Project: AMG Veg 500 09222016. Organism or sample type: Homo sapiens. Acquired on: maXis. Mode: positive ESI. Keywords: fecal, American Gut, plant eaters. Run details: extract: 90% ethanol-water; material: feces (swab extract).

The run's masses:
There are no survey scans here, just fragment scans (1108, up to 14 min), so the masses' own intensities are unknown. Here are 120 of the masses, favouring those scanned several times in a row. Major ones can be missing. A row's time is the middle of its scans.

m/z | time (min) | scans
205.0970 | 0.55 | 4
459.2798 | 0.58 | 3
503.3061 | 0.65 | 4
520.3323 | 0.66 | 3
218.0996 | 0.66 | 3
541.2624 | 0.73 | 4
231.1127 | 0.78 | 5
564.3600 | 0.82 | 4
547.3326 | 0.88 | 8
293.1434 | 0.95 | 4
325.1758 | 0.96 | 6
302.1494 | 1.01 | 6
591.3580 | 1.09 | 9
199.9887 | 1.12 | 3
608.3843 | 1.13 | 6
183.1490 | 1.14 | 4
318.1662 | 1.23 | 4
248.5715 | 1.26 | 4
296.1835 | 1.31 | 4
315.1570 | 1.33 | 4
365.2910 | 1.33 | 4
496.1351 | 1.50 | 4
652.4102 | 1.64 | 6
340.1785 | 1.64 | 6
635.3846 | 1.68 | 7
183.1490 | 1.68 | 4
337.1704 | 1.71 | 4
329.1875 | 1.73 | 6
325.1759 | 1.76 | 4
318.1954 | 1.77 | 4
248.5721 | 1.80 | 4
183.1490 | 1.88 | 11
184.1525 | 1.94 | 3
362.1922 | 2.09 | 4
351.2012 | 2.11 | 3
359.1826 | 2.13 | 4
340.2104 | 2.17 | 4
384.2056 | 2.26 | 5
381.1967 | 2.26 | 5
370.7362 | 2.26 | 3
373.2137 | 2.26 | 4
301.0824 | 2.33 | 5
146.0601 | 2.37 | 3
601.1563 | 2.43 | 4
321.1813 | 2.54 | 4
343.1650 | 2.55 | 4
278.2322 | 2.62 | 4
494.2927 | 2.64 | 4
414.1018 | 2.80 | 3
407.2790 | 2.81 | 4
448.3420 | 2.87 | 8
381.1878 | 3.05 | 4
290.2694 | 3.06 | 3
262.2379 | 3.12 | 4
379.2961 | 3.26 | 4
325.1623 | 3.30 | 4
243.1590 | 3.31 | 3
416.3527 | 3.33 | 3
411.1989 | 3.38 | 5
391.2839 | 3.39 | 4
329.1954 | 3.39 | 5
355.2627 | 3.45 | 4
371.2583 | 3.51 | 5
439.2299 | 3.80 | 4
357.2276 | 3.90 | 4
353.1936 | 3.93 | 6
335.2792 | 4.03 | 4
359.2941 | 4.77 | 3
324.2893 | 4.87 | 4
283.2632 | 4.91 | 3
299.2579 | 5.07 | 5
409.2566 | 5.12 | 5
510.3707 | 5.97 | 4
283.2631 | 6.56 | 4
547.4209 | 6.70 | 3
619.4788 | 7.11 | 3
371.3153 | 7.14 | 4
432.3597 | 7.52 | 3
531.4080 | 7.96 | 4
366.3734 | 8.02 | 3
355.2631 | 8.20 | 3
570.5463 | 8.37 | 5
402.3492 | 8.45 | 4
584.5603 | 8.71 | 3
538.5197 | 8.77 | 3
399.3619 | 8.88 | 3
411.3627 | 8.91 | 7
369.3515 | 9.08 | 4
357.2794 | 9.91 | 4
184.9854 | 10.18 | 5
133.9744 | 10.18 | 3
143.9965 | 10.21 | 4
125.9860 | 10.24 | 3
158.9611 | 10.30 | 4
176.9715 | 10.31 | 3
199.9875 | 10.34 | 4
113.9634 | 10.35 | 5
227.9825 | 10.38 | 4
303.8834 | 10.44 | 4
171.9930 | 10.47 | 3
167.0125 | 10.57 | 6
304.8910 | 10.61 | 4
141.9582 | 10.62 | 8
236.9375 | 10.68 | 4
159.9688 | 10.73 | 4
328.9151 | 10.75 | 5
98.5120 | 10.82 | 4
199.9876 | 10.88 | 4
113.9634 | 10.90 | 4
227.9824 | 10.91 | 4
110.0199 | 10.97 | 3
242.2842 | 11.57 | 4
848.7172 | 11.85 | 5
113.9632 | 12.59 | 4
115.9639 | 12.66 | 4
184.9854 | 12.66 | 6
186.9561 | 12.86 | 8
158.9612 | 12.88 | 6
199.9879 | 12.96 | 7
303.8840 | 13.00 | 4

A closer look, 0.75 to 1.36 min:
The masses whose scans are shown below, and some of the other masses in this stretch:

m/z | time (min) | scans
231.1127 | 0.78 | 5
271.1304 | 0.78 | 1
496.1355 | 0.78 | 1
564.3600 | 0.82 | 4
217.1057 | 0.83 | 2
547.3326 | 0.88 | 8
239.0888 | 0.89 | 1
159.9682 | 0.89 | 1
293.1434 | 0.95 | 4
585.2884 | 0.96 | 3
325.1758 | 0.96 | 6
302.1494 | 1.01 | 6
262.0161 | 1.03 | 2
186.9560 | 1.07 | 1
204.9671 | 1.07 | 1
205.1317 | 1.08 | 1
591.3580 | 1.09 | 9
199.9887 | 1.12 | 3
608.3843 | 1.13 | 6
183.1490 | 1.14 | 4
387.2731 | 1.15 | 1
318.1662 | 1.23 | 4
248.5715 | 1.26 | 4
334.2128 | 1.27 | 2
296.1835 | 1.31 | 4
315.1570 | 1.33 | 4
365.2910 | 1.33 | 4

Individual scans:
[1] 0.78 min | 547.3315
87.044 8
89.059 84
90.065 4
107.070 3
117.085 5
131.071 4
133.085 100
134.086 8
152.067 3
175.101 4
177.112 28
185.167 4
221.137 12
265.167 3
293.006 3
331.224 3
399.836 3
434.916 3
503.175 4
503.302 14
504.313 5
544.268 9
[M+H]+ of C24H50O13, probably dodecaethylene glycol, OCCOCCOCCOCCOCCOCCOCCOCCOCCOCCOCCOCCO. (p = 0.78). Likely class: Organooxygen compounds. A better scan would help confirm this.
Fragment ions: 87.044 C4H7O2+; 89.059 C4H9O2+ from *CCOCCO; 133.085 C6H13O3+ from *CCOCCOCCO; 177.112 C8H17O4+ from *CCOCCOCCOCCO; 221.137 C10H21O5+ from *CCOCCOCCOCCOCCO
Ranked candidates for C24H50O13 [M+H]+: dodecaethylene glycol, OCCOCCOCCOCCOCCOCCOCCOCCOCCOCCOCCOCCO: 78%; OCCOCCOCCOCCOCCOCCCCOCCOCCOCCOCCOCCOO: 6%; other: 16%

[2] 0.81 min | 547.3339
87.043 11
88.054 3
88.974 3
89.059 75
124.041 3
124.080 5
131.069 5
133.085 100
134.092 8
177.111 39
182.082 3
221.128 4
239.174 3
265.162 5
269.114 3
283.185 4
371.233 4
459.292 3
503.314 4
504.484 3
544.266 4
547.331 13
[M+H]+ of C24H50O13, probably dodecaethylene glycol, OCCOCCOCCOCCOCCOCCOCCOCCOCCOCCOCCOCCO. A better scan would help confirm this. (p = 0.77).
Fragment ions: 87.043 C4H7O2+; 89.059 C4H9O2+ from *CCOCCO; 133.085 C6H13O3+ from *CCOCCOCCO; 547.331 C24H51O13+ precursor
Ranked candidates for C24H50O13 [M+H]+: dodecaethylene glycol, OCCOCCOCCOCCOCCOCCOCCOCCOCCOCCOCCOCCO: 77%; other: 23%

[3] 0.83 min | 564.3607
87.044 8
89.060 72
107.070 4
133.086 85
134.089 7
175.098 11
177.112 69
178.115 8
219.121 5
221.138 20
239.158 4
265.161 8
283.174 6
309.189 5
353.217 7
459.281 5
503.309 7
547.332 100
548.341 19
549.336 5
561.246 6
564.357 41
Appears at about the same time as scan 1, and together they fit one molecule, C24H50O13, as [M+H]+ there and [M+NH4]+ here. [M+NH4]+ of C24H50O13. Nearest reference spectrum dodecaethylene glycol, OCCOCCOCCOCCOCCOCCOCCOCCOCCOCCOCCOCCO; the fit is partial, so an isomer is as likely. (Organic oxygen compounds > Organooxygen compounds).
Fragment ions: 87.044 C4H7O2+; 89.060 C4H9O2+; 133.086 C6H13O3+; 177.112 C8H17O4+; 221.138 C10H21O5+; 309.189 C14H29O7+; 547.332 C24H51O13+ loss of NH3; 564.357 C24H54NO13+ precursor

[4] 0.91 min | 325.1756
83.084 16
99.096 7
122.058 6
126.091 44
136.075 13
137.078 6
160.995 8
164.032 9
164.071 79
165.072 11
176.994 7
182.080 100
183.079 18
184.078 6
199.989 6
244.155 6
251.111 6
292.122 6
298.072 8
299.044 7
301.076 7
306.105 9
C16H25N2O5+; most likely C16H24N2O5 as [M+H]+. No structure assigned. (p = 0.75).
Fragment ions: 126.091 C7H12NO+; 136.075 C8H10NO+; 164.071 C9H10NO2+; 182.080 C9H12NO3+

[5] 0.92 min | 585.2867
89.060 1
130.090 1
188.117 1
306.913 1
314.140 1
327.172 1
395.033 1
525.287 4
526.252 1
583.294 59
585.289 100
Appears at about the same time as scan 1, and the two masses fit one molecule, C24H50O13, as [M+H]+ there and [M+K]+ here. So this ion is probably C24H50KO13+.

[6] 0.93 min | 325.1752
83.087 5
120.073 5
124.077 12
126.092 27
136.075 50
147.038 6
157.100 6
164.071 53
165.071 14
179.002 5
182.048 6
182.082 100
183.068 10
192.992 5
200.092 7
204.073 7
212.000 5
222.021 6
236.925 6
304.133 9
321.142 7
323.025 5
Ion formula probably C16H25N2O5+. A better scan would help confirm this.

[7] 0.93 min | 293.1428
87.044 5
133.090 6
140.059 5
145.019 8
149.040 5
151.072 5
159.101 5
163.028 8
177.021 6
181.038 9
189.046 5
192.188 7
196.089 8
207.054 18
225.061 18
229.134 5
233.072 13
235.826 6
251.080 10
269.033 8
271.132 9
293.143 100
Low-mass fragments fit 159.101 C8H15O3+, 87.044 C4H7O2+. No confident formula. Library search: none.

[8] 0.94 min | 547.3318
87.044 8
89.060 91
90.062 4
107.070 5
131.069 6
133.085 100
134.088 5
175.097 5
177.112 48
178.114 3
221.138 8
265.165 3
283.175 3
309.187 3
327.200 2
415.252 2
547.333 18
[M+H]+ of C24H50O13, probably dodecaethylene glycol, OCCOCCOCCOCCOCCOCCOCCOCCOCCOCCOCCOCCO. (p = 0.71). Likely class: Organooxygen compounds.
Fragment ions: 87.044 C4H7O2+; 89.060 C4H9O2+ from *CCOCCO; 107.070 C4H11O3+ from *OCCOCCO; 131.069 C6H11O3+; 133.085 C6H13O3+ from *CCOCCOCCO; 175.097 C8H15O4+; 177.112 C8H17O4+ from *CCOCCOCCOCCO; 221.138 C10H21O5+ from *CCOCCOCCOCCOCCO; 547.333 C24H51O13+ precursor
Ranked candidates for C24H50O13 [M+H]+: dodecaethylene glycol, OCCOCCOCCOCCOCCOCCOCCOCCOCCOCCOCCOCCO: 71%; other: 29%

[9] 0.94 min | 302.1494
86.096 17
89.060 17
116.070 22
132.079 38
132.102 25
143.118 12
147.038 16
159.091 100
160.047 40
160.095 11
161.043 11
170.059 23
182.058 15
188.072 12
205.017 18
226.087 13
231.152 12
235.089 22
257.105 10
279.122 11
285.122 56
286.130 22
Likely trp-pro, NC(Cc1c[nH]c2ccccc12)C(=O)N1CCCC1C(=O)O or a close isomer (C16H19N3O3, [M+H]+). (p = 0.79). Likely class: Carboxylic acids and derivatives.
Fragment ions: 86.096 C5H12N+; 116.070 C5H10NO2+; 132.102 C6H14NO2+; 143.118 C7H15N2O+; 159.091 C10H11N2+; 170.059 C11H8NO+; 285.122 C16H17N2O3+ loss of NH3; 286.130 C16H18N2O3+•

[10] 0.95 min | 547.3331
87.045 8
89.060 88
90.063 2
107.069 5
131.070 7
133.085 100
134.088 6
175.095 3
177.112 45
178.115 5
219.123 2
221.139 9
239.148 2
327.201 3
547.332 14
[M+H]+ of C24H50O13, probably dodecaethylene glycol, OCCOCCOCCOCCOCCOCCOCCOCCOCCOCCOCCOCCO. (p = 0.70). Likely class: Organooxygen compounds.
Fragment ions: 87.045 C4H7O2+; 89.060 C4H9O2+ from *CCOCCO; 107.069 C4H11O3+ from *OCCOCCO; 131.070 C6H11O3+; 133.085 C6H13O3+ from *CCOCCOCCO; 177.112 C8H17O4+ from *CCOCCOCCOCCO; 547.332 C24H51O13+ precursor
Ranked candidates for C24H50O13 [M+H]+: dodecaethylene glycol, OCCOCCOCCOCCOCCOCCOCCOCCOCCOCCOCCOCCO: 70%; other: 30%

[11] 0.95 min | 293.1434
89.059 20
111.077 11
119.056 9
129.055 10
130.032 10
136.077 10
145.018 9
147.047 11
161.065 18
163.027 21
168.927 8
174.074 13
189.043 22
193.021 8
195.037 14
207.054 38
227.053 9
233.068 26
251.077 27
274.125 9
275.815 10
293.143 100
Low-mass fragments fit 89.059 C4H9O2+. No confident formula. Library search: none.

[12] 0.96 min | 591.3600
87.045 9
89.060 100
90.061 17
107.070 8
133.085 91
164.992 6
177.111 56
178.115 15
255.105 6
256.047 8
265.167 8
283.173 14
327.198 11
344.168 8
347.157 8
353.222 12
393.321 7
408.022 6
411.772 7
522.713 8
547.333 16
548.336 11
[M+H]+ of C26H54O14, probably HO-PEG13-OH, OCCOCCOCCOCCOCCOCCOCCOCCOCCOCCOCCOCCOCCO. (p = 0.83). Likely class: Organooxygen compounds.
Fragment ions: 89.060 C4H9O2+ from *CCOCCO; 107.070 C4H11O3+ from *OCCOCCO; 133.085 C6H13O3+ from *CCOCCOCCO; 177.111 C8H17O4+ from *CCOCCOCCOCCO; 283.173 C12H27O7+ from *OCCOCCOCCOCCOCCOCCO; 393.321 C21H45O6+; 547.333 C24H51O13+ loss of C2H4O
Ranked candidates for C26H54O14 [M+H]+: HO-PEG13-OH, OCCOCCOCCOCCOCCOCCOCCOCCOCCOCCOCCOCCOCCO: 83%; other: 17%

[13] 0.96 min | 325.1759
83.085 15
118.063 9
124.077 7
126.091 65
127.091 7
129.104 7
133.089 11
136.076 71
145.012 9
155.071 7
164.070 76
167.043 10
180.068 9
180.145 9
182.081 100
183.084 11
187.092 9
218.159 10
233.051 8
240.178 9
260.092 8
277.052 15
C16H25N2O5+; most likely C16H24N2O5 as [M+H]+. No structure assigned. A better scan would help confirm this. (p = 0.70).
Fragment ions: 83.085 C6H11+; 126.091 C7H12NO+; 136.076 C8H10NO+; 145.012 C5H5O5+; 164.070 C9H10NO2+; 182.081 C9H12NO3+

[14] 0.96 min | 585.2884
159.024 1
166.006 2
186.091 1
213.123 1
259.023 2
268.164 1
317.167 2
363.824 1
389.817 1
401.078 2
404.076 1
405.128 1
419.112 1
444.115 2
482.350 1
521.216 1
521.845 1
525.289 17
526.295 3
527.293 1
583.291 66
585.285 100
Comes out with scan 1, and the two masses fit one molecule, C24H50O13, as [M+H]+ there and [M+K]+ here. The ion is then C24H50KO13+.

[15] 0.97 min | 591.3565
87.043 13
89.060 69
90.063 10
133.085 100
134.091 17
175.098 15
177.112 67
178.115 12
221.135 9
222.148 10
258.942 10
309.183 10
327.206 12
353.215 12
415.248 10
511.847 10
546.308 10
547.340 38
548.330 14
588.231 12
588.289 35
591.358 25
[M+H]+ of C26H54O14, probably HO-PEG13-OH, OCCOCCOCCOCCOCCOCCOCCOCCOCCOCCOCCOCCOCCO. (p = 0.85).
Fragment ions: 87.043 C4H7O2+; 89.060 C4H9O2+ from *CCOCCO; 133.085 C6H13O3+ from *CCOCCOCCO; 177.112 C8H17O4+ from *CCOCCOCCOCCO; 353.215 C16H33O8+ from *CCOCCOCCOCCOCCOCCOCCOCCO; 591.358 C26H55O14+ precursor
Ranked candidates for C26H54O14 [M+H]+: HO-PEG13-OH, OCCOCCOCCOCCOCCOCCOCCOCCOCCOCCOCCOCCOCCO: 85%; other: 15%

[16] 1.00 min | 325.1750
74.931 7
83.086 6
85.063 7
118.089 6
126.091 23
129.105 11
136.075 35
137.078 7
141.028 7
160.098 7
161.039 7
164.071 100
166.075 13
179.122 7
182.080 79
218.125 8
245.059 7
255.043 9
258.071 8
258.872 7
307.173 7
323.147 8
Ion formula probably C16H25N2O5+. (p = 0.62).
Fragment ions: 83.086 C6H11+; 126.091 C7H12NO+; 136.075 C8H10NO+; 164.071 C9H10NO2+; 182.080 C9H12NO3+

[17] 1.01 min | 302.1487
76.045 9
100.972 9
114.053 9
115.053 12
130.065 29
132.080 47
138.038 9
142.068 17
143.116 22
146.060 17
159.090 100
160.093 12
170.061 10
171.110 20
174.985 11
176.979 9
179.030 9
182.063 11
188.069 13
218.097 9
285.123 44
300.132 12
[M+H]+ of C16H19N3O3; a weak lead is trp-pro, NC(Cc1c[nH]c2ccccc12)C(=O)N1CCCC1C(=O)O or something close to it. (p = 0.56). Likely class: Carboxylic acids and derivatives.
Fragment ions: 130.065 C9H8N+; 132.080 C9H10N+; 146.060 C9H8NO+; 159.090 C10H11N2+; 285.123 C16H17N2O3+ loss of NH3
Ranked candidates for C16H19N3O3 [M+H]+: trp-pro, NC(Cc1c[nH]c2ccccc12)C(=O)N1CCCC1C(=O)O: 34%; other: 66%

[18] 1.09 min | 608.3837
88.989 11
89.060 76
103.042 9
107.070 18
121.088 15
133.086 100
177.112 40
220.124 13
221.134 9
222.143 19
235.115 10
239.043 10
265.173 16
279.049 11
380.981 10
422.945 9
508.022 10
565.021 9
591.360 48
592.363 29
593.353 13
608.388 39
Elutes with scan 12, and together they fit one molecule, C26H54O14, as [M+H]+ there and [M+NH4]+ here. [M+NH4]+ of C26H54O14, probably HO-PEG13-OH, OCCOCCOCCOCCOCCOCCOCCOCCOCCOCCOCCOCCOCCO. (p = 0.85). Likely class: Organooxygen compounds.
Fragment ions: 89.060 C4H9O2+ from *CCOCCO; 107.070 C4H11O3+ from *OCCOCCO; 133.086 C6H13O3+ from *CCOCCOCCO; 177.112 C8H17O4+ from *CCOCCOCCOCCO; 220.124 C17H16+•; 608.388 C26H58NO14+ precursor
Ranked candidates for C26H54O14 [M+NH4]+: HO-PEG13-OH, OCCOCCOCCOCCOCCOCCOCCOCCOCCOCCOCCOCCOCCO: 85%; other: 15%

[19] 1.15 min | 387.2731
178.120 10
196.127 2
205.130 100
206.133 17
Ion formula probably C20H36N4NaO2+. A better scan would help confirm this. (p = 0.76).
Fragment ions: 178.120 C9H17NNaO+; 205.130 C10H18N2NaO+

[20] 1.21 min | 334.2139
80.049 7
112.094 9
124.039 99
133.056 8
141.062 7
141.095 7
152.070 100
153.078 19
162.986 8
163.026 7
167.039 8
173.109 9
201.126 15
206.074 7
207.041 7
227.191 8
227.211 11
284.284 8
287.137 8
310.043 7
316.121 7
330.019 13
Low-mass fragments fit 152.070 C8H10NO2+, 124.039 C6H6NO2+, 80.049 C5H6N+. Tentative formulas, best first: C16H33NO4P+, score 0.09. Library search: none.

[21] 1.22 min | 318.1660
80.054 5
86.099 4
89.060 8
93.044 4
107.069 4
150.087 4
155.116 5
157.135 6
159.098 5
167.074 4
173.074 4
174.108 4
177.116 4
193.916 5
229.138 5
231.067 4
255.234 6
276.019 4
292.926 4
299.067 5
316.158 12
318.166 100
Ion formula probably C13H24N3O6+. The call may need more than this one scan.

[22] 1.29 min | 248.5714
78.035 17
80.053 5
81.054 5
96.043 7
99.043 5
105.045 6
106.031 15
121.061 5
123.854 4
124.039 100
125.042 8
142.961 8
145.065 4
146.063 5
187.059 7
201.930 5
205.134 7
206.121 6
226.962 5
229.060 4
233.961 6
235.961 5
No confident formula. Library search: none.

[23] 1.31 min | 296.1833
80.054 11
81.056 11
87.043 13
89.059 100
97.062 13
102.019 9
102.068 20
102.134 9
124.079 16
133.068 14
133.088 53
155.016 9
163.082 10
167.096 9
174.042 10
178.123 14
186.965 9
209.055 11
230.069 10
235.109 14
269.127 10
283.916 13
Low-mass fragments fit 102.019 C3H4NO3+, 89.059 C4H9O2+. No confident formula. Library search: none.

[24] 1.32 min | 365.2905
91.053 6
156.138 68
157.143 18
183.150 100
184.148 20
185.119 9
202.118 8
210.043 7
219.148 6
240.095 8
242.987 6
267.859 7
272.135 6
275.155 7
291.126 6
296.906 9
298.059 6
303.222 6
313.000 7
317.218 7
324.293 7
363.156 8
Ion formula C20H37N4O2+; adduct and structure open. A better scan would help confirm this. (p = 0.95).
Fragment ions: 91.053 C7H7+; 156.138 C9H18NO+; 183.150 C10H19N2O+; 219.148 C13H19N2O+

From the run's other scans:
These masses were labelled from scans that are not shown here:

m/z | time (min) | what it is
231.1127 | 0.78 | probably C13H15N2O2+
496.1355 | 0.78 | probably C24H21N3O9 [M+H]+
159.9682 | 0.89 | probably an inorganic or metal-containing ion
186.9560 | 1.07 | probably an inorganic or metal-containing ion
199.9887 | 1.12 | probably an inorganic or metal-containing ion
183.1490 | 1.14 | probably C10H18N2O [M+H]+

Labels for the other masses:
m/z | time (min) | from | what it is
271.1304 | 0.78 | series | probably an ethoxylated polymer, in a series 44.026 Da apart in neutral mass
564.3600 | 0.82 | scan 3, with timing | probably [M+NH4]+ of the molecule that gives 547.3326 (likely dodecaethylene glycol), usually a lab contaminant
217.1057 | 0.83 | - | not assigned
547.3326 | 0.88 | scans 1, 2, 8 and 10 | likely dodecaethylene glycol, C24H50O13 [M+H]+, usually a lab contaminant
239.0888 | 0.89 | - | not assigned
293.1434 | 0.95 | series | probably an ethoxylated polymer, in a series 44.026 Da apart in neutral mass
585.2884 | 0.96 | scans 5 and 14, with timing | probably [M+K]+ of the molecule that gives 547.3326 (likely dodecaethylene glycol), usually a lab contaminant
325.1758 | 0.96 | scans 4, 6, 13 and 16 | probably C16H24N2O5 [M+H]+
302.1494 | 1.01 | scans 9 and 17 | likely trp-pro or an isomer, C16H19N3O3 [M+H]+
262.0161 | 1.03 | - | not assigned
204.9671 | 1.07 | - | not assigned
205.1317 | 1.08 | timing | probably [M+Na]+ of the molecule that gives 183.1490 (C10H18N2O)
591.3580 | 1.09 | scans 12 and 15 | likely HO-PEG13-OH, C26H54O14 [M+H]+, usually a lab contaminant
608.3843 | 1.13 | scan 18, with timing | probably [M+NH4]+ of the molecule that gives 591.3580 (likely HO-PEG13-OH), usually a lab contaminant
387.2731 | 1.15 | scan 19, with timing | probably [2M+Na]+ of the molecule that gives 183.1490 (C10H18N2O)
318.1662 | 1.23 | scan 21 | tentatively C13H24N3O6+
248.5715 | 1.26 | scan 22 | not assigned
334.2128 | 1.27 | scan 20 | not assigned
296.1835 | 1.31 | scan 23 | not assigned
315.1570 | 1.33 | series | probably an ethoxylated polymer, in a series 44.026 Da apart in neutral mass
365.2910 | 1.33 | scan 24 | probably C20H37N4O2+

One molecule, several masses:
- At 0.88 min, 3 masses probably come from one molecule, likely dodecaethylene glycol (C24H50O13), usually a lab contaminant: 547.3326 [M+H]+, 564.3600 [M+NH4]+ and 585.2884 [M+K]+.
- At 1.09 min, 2 masses probably come from one molecule, likely HO-PEG13-OH (C26H54O14), usually a lab contaminant: 591.3580 [M+H]+ and 608.3843 [M+NH4]+.
- At 1.14 min, 3 masses probably come from one molecule, C10H18N2O: 183.1490 [M+H]+, 205.1317 [M+Na]+ and 387.2731 [2M+Na]+.